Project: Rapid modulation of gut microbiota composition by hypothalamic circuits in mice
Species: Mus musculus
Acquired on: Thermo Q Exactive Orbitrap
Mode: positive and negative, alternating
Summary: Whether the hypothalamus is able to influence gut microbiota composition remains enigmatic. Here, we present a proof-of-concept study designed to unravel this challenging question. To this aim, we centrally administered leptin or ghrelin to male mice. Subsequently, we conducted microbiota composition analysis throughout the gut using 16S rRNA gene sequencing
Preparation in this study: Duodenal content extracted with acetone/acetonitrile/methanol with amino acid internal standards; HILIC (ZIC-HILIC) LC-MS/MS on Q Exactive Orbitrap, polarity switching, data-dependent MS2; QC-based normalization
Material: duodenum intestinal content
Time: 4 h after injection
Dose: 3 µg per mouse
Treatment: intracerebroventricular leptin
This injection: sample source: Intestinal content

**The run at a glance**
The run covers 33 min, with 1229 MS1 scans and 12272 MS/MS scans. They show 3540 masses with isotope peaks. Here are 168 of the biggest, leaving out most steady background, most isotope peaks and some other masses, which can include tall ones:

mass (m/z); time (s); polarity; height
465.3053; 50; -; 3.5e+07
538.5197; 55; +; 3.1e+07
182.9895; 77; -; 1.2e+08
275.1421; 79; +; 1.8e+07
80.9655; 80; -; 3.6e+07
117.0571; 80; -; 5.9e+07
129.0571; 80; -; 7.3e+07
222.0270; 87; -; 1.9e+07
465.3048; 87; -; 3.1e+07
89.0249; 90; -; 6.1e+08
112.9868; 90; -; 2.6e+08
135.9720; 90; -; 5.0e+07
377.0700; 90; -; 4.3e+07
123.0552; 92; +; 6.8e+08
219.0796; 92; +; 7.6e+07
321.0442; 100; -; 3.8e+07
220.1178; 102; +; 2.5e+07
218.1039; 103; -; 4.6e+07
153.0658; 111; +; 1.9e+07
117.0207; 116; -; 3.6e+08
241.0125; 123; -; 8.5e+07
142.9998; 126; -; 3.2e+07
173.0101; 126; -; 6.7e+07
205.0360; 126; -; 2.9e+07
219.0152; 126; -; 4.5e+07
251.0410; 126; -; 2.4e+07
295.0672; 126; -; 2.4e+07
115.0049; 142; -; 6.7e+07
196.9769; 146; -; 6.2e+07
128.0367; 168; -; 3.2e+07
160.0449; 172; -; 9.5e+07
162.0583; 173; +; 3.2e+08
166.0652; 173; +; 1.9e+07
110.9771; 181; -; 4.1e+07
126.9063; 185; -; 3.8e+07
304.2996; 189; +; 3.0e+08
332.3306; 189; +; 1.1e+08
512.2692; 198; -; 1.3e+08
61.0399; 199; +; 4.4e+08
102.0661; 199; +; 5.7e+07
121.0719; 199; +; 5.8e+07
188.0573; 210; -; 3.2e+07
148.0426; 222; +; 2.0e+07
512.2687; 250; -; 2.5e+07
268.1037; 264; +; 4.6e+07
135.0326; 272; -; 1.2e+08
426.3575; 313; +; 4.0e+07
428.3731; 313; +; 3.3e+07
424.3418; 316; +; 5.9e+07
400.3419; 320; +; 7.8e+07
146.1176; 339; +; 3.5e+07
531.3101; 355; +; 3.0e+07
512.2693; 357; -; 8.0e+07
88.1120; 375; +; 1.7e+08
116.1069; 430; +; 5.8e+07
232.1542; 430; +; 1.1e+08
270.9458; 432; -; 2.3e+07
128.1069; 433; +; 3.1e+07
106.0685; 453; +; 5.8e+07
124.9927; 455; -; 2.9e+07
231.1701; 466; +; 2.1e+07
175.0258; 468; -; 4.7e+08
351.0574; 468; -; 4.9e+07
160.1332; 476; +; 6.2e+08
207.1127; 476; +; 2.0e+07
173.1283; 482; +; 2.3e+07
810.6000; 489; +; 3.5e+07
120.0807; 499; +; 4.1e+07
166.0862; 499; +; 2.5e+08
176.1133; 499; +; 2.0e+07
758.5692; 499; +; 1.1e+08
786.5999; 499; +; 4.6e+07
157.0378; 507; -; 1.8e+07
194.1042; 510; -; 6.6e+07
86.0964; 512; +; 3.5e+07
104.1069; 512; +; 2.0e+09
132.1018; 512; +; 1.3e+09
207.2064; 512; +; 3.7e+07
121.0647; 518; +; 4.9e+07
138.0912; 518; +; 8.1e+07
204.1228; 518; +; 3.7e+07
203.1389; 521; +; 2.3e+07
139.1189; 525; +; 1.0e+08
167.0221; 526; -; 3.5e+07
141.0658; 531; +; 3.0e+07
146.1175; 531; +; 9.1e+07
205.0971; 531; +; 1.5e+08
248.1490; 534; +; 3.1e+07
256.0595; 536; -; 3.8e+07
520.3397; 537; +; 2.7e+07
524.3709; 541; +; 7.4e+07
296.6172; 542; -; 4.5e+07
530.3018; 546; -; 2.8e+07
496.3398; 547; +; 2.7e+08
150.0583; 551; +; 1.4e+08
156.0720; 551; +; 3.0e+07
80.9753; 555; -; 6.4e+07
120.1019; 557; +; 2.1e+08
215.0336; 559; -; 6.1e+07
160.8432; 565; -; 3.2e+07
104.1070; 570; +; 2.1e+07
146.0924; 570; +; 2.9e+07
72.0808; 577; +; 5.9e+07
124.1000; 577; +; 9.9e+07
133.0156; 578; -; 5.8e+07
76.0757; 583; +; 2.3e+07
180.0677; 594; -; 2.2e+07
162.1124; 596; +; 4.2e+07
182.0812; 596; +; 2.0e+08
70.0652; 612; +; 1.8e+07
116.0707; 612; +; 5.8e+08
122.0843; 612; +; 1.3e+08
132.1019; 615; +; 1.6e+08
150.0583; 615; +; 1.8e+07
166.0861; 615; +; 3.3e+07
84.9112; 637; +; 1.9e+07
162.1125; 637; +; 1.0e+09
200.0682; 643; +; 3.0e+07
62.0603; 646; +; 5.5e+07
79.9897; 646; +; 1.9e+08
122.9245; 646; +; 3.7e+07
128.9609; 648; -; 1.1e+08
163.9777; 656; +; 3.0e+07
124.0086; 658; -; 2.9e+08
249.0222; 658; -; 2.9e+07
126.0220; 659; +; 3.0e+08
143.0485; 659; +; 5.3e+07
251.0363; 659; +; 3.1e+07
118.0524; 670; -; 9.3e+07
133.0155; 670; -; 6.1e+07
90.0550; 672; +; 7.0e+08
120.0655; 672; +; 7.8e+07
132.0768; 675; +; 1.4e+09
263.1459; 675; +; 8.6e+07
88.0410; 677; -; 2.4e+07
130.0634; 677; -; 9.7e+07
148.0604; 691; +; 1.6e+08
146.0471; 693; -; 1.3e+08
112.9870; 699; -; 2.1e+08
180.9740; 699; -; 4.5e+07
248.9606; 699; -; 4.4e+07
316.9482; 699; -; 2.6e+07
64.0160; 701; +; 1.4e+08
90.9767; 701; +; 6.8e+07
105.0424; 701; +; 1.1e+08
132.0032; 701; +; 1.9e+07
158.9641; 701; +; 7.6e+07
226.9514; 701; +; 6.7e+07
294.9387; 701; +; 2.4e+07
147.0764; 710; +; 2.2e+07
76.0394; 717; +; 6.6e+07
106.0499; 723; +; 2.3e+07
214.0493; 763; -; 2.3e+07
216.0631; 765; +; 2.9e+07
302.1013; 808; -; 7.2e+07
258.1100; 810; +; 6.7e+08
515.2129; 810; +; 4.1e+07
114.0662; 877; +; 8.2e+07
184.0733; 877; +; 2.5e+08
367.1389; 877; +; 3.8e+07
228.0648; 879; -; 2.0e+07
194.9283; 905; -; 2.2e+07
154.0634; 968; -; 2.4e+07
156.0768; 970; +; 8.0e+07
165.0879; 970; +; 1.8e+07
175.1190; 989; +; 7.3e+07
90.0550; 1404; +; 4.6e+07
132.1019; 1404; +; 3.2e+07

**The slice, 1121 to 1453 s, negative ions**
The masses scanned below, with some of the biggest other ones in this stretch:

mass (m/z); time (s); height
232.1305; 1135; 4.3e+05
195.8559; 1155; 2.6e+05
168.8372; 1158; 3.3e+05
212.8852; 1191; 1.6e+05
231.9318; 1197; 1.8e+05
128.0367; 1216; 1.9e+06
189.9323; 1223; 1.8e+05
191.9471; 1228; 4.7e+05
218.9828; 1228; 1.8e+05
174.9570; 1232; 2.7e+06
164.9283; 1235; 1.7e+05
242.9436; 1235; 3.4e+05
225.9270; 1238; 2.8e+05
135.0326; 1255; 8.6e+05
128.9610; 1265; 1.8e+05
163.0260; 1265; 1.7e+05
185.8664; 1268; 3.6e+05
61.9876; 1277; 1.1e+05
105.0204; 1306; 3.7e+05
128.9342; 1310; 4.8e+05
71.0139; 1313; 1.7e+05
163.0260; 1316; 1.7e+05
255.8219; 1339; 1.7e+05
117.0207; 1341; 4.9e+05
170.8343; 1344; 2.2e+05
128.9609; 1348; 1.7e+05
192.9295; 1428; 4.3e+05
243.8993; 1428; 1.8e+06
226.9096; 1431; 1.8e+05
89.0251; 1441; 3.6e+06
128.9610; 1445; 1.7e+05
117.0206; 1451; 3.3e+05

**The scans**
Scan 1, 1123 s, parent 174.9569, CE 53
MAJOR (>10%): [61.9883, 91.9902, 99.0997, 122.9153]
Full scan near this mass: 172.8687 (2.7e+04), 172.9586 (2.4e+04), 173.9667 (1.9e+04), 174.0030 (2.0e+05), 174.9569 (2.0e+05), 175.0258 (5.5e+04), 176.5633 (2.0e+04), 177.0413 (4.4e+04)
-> Likely inorganic or metal-containing ion. A better scan would help confirm this.

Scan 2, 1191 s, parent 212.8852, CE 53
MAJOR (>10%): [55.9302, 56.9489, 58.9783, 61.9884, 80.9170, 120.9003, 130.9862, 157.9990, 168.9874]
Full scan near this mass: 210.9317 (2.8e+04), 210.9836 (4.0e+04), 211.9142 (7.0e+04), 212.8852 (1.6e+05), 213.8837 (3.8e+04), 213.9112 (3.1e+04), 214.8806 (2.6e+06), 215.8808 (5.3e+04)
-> Likely inorganic or metal-containing ion.

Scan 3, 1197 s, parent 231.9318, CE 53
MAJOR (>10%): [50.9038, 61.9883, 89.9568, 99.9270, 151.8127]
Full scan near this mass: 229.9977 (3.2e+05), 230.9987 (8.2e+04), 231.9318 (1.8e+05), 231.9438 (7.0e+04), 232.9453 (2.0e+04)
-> Likely inorganic or metal-containing ion.

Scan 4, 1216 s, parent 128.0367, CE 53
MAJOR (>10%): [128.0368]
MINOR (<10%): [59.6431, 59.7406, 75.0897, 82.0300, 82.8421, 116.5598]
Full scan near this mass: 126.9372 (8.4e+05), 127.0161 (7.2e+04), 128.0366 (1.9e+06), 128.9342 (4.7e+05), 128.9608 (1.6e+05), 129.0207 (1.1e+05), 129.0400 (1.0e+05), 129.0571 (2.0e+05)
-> Tentative composition C5H6NO3-.

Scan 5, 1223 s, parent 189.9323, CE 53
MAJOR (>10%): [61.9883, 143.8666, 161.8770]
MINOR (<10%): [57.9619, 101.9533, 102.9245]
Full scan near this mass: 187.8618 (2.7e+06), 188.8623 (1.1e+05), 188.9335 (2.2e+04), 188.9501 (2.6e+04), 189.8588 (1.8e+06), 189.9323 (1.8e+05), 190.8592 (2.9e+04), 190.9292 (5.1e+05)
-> Likely inorganic or metal-containing ion. The spectrum may be mixed.

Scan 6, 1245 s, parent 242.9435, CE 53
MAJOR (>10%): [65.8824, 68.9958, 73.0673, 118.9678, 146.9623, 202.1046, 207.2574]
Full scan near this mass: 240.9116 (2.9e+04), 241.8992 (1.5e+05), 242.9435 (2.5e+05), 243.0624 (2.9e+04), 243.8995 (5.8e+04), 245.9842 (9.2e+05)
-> Likely inorganic or metal-containing ion.

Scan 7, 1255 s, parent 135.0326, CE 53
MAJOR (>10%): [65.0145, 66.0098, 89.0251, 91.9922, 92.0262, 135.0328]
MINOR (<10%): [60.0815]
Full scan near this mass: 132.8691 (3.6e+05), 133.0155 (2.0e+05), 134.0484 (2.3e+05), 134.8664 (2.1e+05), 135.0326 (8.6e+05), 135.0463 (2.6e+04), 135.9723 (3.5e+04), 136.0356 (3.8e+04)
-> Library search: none. No formula scored well. Precursor loses HNCO to 92.0262.

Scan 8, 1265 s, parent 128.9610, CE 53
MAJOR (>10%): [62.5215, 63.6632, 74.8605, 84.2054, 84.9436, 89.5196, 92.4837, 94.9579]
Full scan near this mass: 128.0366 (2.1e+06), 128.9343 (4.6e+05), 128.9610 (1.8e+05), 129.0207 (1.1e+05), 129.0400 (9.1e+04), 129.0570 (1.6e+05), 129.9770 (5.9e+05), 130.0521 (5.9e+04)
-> Likely inorganic or metal-containing ion. A better scan would help confirm this. The spectrum may be mixed.

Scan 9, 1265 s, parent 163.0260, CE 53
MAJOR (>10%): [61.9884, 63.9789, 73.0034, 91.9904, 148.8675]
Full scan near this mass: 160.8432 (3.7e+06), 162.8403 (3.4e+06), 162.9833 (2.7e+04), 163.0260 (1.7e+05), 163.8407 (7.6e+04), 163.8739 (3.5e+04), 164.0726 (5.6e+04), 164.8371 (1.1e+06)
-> Tentative composition C6H3N4O2-. The spectrum may be mixed.

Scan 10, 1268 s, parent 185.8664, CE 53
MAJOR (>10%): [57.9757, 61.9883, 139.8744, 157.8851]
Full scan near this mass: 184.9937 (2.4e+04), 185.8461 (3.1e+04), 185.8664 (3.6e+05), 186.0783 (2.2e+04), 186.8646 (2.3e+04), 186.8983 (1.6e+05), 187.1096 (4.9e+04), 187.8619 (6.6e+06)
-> Likely inorganic or metal-containing ion. A better scan would help confirm this.

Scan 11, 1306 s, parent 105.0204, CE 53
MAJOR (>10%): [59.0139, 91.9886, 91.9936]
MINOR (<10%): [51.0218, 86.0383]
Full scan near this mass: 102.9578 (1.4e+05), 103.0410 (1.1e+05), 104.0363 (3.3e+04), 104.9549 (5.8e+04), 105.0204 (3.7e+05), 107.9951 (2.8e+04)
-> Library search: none. No formula scored well. Precursor loses CH2O2 to 59.0139. By mass alone: 59.0139 C2H3O2-.

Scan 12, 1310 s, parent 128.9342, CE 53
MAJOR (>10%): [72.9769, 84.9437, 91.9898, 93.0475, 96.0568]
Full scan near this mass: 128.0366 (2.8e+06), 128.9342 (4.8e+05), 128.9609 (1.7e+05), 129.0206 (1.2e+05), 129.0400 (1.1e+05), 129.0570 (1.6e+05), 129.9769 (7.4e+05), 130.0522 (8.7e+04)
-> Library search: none. No formula scored well. Precursor loses CO2 to 84.9437. The spectrum may be mixed.

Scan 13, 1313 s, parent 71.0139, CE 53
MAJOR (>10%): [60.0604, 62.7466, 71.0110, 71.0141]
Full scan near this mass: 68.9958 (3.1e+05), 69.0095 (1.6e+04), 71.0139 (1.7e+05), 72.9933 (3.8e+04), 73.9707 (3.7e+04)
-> Composition C3H3O2-; not identified further. A better scan would help confirm this.

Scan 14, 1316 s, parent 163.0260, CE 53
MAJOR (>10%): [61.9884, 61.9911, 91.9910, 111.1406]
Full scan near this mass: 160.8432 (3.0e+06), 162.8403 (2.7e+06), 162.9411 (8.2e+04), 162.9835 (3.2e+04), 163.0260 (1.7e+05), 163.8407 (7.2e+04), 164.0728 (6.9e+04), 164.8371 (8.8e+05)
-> Tentative composition C6H3N4O2-. The spectrum may be mixed.

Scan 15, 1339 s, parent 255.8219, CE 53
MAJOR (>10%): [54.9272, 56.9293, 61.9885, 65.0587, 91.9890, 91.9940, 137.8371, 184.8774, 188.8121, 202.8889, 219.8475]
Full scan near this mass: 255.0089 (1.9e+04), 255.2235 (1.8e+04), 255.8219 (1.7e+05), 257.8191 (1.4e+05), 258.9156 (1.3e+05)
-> Likely inorganic or metal-containing ion.

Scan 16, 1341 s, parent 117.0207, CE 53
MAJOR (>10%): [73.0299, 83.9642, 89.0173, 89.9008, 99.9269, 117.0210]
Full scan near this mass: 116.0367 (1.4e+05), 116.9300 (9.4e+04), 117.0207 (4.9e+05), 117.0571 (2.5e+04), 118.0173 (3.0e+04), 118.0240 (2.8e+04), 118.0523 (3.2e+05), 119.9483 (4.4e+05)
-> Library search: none. No formula scored well. Precursor loses CO2 to 73.0299. By mass alone: 73.0299 C3H5O2-.

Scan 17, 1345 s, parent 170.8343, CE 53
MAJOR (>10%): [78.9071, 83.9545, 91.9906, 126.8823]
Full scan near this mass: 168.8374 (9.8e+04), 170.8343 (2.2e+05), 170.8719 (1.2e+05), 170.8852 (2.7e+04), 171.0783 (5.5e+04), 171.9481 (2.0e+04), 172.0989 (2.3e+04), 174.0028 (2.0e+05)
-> Likely inorganic or metal-containing ion.

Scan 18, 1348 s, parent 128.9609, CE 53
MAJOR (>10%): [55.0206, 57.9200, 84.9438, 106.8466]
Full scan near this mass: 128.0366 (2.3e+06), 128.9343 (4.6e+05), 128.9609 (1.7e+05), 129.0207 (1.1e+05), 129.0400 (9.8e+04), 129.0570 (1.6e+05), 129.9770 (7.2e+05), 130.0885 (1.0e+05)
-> Likely inorganic or metal-containing ion. The spectrum may be mixed.

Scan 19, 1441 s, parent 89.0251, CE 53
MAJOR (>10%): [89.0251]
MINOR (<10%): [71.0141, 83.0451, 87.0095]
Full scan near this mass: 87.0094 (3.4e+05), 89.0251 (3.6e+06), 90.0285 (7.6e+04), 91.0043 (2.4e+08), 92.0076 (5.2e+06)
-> Tentative composition C3H5O3-.

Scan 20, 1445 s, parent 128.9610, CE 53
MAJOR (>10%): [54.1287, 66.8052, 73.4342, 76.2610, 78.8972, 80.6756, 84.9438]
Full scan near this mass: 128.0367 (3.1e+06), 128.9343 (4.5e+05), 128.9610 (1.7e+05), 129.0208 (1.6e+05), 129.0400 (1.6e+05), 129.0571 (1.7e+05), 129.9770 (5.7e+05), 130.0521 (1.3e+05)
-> Likely inorganic or metal-containing ion. A better scan would help confirm this. The spectrum may be mixed.

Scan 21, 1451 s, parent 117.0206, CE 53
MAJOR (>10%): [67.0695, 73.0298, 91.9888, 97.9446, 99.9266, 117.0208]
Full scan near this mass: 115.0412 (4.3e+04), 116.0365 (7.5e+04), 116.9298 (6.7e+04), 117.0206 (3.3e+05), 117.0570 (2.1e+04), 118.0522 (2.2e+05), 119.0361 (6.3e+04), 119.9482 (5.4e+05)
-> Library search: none. No formula scored well. Precursor loses CO2 to 73.0298. By mass alone: 73.0298 C3H5O2-.

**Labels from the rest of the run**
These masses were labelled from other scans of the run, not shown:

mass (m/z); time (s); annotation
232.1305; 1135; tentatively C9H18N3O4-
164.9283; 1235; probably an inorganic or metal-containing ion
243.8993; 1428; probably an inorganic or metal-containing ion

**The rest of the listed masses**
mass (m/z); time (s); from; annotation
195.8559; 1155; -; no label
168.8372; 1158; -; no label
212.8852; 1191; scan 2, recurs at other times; probably an inorganic or metal-containing ion (perhaps background, or a peak's tail)
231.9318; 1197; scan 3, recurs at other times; probably an inorganic or metal-containing ion (perhaps background, or a peak's tail)
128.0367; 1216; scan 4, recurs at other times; tentatively C5H6NO3- (perhaps background, or a peak's tail)
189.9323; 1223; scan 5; probably an inorganic or metal-containing ion
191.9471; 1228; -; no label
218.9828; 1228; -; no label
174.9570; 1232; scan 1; probably an inorganic or metal-containing ion
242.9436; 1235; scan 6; probably an inorganic or metal-containing ion
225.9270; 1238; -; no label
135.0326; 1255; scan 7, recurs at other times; no label (perhaps background, or a peak's tail)
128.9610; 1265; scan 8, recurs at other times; probably an inorganic or metal-containing ion (perhaps background, or a peak's tail)
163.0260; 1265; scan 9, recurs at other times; tentatively C6H3N4O2- (the spectrum may be mixed) (perhaps background, or a peak's tail)
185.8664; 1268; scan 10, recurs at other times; probably an inorganic or metal-containing ion (perhaps background, or a peak's tail)
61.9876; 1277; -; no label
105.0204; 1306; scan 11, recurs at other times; no label (perhaps background, or a peak's tail)
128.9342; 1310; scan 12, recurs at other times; no label (perhaps background, or a peak's tail)
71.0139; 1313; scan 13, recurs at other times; probably C3H3O2- (perhaps background, or a peak's tail)
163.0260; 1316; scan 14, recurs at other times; tentatively C6H3N4O2- (the spectrum may be mixed) (perhaps background, or a peak's tail)
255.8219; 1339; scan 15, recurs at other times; probably an inorganic or metal-containing ion (perhaps background, or a peak's tail)
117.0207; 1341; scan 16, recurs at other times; no label (perhaps background, or a peak's tail)
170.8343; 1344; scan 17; probably an inorganic or metal-containing ion
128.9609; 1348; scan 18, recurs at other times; probably an inorganic or metal-containing ion (perhaps background, or a peak's tail)
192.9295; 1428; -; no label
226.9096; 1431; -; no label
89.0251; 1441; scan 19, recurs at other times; tentatively C3H5O3- (perhaps background, or a peak's tail)
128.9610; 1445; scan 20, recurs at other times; probably an inorganic or metal-containing ion (perhaps background, or a peak's tail)
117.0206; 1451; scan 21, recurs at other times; no label (perhaps background, or a peak's tail)